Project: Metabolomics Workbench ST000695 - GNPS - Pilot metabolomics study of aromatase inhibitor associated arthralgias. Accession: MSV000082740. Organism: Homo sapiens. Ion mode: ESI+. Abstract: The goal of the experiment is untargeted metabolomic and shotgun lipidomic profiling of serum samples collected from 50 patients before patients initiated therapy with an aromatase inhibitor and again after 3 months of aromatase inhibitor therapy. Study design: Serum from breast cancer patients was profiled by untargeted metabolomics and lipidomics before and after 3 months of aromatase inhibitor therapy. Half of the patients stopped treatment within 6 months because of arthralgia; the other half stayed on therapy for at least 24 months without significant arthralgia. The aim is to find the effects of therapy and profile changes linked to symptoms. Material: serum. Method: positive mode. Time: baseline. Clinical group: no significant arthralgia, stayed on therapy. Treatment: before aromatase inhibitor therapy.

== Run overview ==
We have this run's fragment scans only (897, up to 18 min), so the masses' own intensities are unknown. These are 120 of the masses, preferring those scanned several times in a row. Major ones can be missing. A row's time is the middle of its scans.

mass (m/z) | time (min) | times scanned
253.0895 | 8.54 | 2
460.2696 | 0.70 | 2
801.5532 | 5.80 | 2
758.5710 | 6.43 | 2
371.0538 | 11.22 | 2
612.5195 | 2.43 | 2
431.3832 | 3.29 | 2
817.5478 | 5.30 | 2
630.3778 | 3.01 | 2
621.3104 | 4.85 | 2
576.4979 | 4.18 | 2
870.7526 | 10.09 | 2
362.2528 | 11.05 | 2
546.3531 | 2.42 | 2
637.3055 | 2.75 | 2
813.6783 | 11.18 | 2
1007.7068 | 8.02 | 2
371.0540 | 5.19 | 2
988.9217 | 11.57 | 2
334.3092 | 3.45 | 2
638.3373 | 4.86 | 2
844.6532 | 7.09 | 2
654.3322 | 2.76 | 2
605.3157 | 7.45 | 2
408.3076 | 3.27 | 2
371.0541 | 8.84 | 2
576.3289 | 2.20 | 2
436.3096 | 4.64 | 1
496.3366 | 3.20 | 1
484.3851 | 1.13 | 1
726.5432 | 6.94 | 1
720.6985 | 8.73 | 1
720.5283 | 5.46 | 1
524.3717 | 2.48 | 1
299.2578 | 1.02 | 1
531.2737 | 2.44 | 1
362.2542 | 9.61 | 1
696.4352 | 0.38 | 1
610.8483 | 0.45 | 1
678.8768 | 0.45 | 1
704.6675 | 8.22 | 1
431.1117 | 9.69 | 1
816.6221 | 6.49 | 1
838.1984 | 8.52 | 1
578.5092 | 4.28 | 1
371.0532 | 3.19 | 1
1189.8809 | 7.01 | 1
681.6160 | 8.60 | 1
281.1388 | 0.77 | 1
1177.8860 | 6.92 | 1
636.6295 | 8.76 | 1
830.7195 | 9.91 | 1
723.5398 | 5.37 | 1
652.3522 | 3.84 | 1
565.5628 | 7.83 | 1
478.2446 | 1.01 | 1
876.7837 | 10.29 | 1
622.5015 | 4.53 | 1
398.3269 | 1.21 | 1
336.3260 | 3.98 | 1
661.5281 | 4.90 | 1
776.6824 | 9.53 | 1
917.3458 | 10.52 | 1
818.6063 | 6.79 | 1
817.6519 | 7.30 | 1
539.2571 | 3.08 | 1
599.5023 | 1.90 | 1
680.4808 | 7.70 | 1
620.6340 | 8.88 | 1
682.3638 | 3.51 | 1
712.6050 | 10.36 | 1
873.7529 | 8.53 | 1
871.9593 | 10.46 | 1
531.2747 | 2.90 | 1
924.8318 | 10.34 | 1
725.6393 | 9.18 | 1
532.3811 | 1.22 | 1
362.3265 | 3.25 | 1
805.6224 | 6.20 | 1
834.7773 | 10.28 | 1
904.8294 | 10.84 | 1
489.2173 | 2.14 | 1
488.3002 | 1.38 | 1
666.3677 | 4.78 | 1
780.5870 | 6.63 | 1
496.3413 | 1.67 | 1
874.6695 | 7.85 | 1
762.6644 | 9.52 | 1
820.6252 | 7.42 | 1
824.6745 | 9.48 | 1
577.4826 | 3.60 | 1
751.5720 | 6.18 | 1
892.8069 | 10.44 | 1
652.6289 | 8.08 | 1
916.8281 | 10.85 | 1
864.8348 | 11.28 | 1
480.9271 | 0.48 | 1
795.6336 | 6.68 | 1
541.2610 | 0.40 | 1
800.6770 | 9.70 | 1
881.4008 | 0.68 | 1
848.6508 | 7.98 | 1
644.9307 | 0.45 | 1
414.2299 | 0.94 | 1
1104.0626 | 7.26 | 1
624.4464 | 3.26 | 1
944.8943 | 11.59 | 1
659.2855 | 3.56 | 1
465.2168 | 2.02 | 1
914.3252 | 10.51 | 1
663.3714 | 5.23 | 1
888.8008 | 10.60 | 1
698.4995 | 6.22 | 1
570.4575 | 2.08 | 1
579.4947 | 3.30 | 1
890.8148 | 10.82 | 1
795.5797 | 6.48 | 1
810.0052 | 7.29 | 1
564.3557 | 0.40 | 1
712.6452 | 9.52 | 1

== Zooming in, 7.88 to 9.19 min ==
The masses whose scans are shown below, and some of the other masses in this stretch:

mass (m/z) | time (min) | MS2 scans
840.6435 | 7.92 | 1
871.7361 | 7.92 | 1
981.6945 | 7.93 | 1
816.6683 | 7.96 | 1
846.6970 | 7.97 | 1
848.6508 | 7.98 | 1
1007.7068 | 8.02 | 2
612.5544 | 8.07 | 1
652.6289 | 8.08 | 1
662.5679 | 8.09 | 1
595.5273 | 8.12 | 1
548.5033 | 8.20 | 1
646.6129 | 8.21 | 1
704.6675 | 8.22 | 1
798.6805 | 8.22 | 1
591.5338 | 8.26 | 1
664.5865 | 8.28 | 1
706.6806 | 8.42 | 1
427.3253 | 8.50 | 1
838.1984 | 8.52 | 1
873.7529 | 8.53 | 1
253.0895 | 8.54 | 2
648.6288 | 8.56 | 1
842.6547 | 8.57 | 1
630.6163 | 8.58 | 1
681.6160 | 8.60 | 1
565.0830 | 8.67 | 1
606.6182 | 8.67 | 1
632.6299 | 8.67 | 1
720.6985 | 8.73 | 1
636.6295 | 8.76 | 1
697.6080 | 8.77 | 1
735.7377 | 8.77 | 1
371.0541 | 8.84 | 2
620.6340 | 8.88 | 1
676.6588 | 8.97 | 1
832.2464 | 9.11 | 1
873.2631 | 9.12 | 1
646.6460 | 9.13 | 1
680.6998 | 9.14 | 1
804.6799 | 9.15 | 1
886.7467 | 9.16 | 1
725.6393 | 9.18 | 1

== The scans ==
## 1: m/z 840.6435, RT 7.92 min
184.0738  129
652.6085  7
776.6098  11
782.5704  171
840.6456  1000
Lipid: PC 40:3 (C48H90NO8P, [M+H]+).
Annotated peaks: 184.0738 = C5H15NO4P+; 782.5704 = C44H81NO8P+ (C4H10 lost); 840.6456 = C48H91NO8P+ (precursor)

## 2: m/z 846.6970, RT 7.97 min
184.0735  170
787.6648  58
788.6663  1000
Ion formula probably C48H97NO8P+.
Annotated peaks: 184.0735 = C5H15NO4P+

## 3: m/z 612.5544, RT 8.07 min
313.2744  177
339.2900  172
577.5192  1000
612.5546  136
C37H74NO5+; most likely C37H70O5 as [M+NH4]+. No structure assigned. Likely class: Glycerolipids.
Annotated peaks: 313.2744 = C19H37O3+; 339.2900 = C21H39O3+; 577.5192 = C37H69O4+ (H2O + NH3 lost); 612.5546 = C37H74NO5+ (precursor)

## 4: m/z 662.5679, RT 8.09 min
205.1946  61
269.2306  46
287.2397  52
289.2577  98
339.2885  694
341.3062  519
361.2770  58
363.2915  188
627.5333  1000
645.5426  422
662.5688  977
DG 38:4, C41H72O5, [M+NH4]+; diacylglycerol by its class-specific fragments.
Annotated peaks: 205.1946 = C15H25+; 339.2885 = C21H39O3+; 341.3062 = C21H41O3+; 363.2915 = C23H39O3+; 627.5333 = C41H71O4+ (H2O + NH3 lost); 645.5426 = C41H73O5+ (NH3 lost); 662.5688 = C41H76NO5+ (precursor)

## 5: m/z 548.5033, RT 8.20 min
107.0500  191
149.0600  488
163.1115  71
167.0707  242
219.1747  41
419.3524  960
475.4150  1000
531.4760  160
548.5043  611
The ion is C35H66NO3+.
Annotated peaks: 107.0500 = C7H7O+; 149.0600 = C9H9O2+; 163.1115 = C11H15O+; 167.0707 = C9H11O3+; 219.1747 = C15H23O+; 419.3524 = C27H47O3+ (C8H19N lost); 475.4150 = C31H55O3+ (C4H11N lost); 531.4760 = C35H63O3+ (NH3 lost); 548.5043 = C35H66NO3+ (precursor)

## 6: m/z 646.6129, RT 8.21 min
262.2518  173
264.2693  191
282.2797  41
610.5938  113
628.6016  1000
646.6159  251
The ion is C42H80NO3+. Likely class: Sphingolipids.
Annotated peaks: 262.2518 = C18H32N+; 264.2693 = C18H34N+; 282.2797 = C18H36NO+; 610.5938 = C42H76NO+ (2 H2O lost); 628.6016 = C42H78NO2+ (H2O lost); 646.6159 = C42H80NO3+ (precursor)

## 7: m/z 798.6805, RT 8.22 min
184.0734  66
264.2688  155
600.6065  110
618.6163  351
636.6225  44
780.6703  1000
C47H92NO8+; most likely C47H91NO8 as [M+H]+. No structure assigned.
Annotated peaks: 264.2688 = C18H34N+; 600.6065 = C41H78NO+ (C6H14O7 lost); 618.6163 = C41H80NO2+ (C6H12O6 lost); 780.6703 = C47H90NO7+ (H2O lost)

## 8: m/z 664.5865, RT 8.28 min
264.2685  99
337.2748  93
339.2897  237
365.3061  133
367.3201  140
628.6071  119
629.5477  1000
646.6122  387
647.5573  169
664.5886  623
[M+NH4]+ of DG 38:3, C41H74O5 (rule-based lipid annotation).
Annotated peaks: 264.2685 = C18H34N+; 337.2748 = C21H37O3+; 339.2897 = C21H39O3+; 365.3061 = C23H41O3+; 367.3201 = C23H43O3+; 629.5477 = C41H73O4+ (H2O + NH3 lost); 664.5886 = C41H78NO5+ (precursor)

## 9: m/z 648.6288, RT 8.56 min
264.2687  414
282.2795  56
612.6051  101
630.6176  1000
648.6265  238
Fragments are those of a ceramide. Mass fits Cer 18:1;O2/24:1, C42H81NO3, as [M+H]+.
Annotated peaks: 264.2687 = C18H34N+; 282.2795 = C18H36NO+; 612.6051 = C42H78NO+ (2 H2O lost); 630.6176 = C42H80NO2+ (H2O lost); 648.6265 = C42H82NO3+ (precursor)

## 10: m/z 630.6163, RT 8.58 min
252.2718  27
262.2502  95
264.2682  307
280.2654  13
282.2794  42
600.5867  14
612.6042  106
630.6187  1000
Comes out with scan 9, and together they fit one molecule, C42H81NO3, as [M+H]+ there and [M+H-H2O]+ here. The ion is then C42H80NO2+.
Annotated peaks: 264.2682 = C18H34N+; 280.2654 = C18H34NO+; 282.2794 = C18H36NO+; 630.6187 = C42H80NO2+ (precursor)

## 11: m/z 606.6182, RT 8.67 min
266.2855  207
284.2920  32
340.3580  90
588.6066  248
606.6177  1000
The ion is C40H80NO2+. Likely class: Sphingolipids.
Annotated peaks: 266.2855 = C18H36N+; 340.3580 = C22H46NO+; 588.6066 = C40H78NO+ (H2O lost); 606.6177 = C40H80NO2+ (precursor)

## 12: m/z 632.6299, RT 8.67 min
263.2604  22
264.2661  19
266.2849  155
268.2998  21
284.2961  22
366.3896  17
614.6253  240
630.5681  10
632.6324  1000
The ion is C42H82NO2+.
Annotated peaks: 266.2849 = C18H36N+; 268.2998 = C18H38N+; 284.2961 = C18H38NO+; 614.6253 = C42H80NO+ (H2O lost); 632.6324 = C42H82NO2+ (precursor)

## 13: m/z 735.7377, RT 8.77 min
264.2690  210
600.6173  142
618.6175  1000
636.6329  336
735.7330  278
Tentatively the lipid Cer 47:2;O2 (C47H91NO3, [M+NH4]+).
Annotated peaks: 264.2690 = C18H34N+; 618.6175 = C41H80NO2+ (C6H15NO lost); 735.7330 = C47H95N2O3+ (precursor)

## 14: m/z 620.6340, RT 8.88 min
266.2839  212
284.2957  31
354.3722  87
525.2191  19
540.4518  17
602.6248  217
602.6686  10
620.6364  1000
The ion is C41H82NO2+. Likely class: Sphingolipids.
Annotated peaks: 266.2839 = C18H36N+; 284.2957 = C18H38NO+; 354.3722 = C23H48NO+; 602.6248 = C41H80NO+ (H2O lost); 620.6364 = C41H82NO2+ (precursor)

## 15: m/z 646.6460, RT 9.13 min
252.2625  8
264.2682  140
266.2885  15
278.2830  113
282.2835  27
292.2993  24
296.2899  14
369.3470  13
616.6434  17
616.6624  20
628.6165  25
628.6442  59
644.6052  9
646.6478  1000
The ion is C43H84NO2+. Likely class: Sphingolipids.
Annotated peaks: 264.2682 = C18H34N+; 278.2830 = C19H36N+; 292.2993 = C20H38N+; 616.6434 = C42H82NO+ (CH2O lost); 628.6165 = C43H80O2+•; 628.6442 = C43H82NO+ (H2O lost); 646.6478 = C43H84NO2+ (precursor)

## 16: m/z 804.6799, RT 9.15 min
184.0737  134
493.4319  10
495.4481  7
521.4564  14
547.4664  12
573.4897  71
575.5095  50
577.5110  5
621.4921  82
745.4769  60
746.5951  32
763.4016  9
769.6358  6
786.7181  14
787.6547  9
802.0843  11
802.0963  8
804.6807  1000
Lipid: PC O-38:0 (C46H94NO7P, [M+H]+).
Annotated peaks: 184.0737 = C5H15NO4P+; 787.6547 = C46H92O7P+ (NH3 lost); 804.6807 = C46H95NO7P+ (precursor)

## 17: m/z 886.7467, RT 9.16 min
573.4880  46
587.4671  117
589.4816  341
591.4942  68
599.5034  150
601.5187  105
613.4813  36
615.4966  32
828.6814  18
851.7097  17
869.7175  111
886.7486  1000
The ion is C55H100NO7+.
Annotated peaks: 573.4880 = C37H65O4+; 587.4671 = C37H63O5+; 589.4816 = C37H65O5+; 599.5034 = C39H67O4+; 601.5187 = C39H69O4+; 613.4813 = C39H65O5+; 615.4966 = C39H67O5+; 851.7097 = C55H95O6+ (H2O + NH3 lost); 886.7486 = C55H100NO7+ (precursor)

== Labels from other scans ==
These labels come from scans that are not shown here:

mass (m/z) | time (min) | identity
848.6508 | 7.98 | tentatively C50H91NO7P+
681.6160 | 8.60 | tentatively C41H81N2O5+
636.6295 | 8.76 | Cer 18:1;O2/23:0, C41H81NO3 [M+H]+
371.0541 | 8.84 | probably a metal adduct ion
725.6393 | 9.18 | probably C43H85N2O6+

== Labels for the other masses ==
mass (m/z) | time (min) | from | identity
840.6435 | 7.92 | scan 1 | PC 40:3, C48H90NO8P [M+H]+
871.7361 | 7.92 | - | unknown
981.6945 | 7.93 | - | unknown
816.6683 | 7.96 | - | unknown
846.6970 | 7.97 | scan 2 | tentatively C48H97NO8P+
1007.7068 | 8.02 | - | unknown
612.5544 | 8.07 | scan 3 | probably C37H70O5 [M+NH4]+
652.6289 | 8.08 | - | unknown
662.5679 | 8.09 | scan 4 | DG 38:4, C41H72O5 [M+NH4]+
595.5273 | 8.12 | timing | probably [M+H]+ of the molecule that gives 612.5544 (C37H70O5)
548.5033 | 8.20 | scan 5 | C35H66NO3+
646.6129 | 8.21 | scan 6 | C42H80NO3+
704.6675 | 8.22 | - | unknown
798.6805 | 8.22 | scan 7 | probably C47H91NO8 [M+H]+
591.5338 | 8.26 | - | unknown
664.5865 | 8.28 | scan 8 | DG 38:3, C41H74O5 [M+NH4]+
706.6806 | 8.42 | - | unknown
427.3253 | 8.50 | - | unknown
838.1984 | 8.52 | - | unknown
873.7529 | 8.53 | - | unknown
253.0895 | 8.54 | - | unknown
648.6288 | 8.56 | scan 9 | Cer 18:1;O2/24:1, C42H81NO3 [M+H]+
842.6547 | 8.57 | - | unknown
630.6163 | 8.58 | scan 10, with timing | probably [M+H-H2O]+ of the molecule that gives 648.6288 (Cer 18:1;O2/24:1)
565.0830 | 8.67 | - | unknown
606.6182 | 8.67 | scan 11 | C40H80NO2+
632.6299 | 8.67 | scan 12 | C42H82NO2+
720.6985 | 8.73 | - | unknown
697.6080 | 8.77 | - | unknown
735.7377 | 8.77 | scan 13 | tentatively Cer 47:2;O2, C47H91NO3 [M+NH4]+
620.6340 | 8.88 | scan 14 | C41H82NO2+
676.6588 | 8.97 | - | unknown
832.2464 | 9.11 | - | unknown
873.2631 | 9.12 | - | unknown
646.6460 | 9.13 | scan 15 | C43H84NO2+
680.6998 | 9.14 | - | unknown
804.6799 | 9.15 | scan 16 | PC O-38:0, C46H94NO7P [M+H]+
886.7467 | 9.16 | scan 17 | C55H100NO7+

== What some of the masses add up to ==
- At 8.07 min, 2 masses probably come from one molecule, C37H70O5: 612.5544 [M+NH4]+ and 595.5273 [M+H]+.
- At 8.56 min, 2 masses probably come from one molecule, Cer 18:1;O2/24:1 (C42H81NO3): 648.6288 [M+H]+ and 630.6163 [M+H-H2O]+.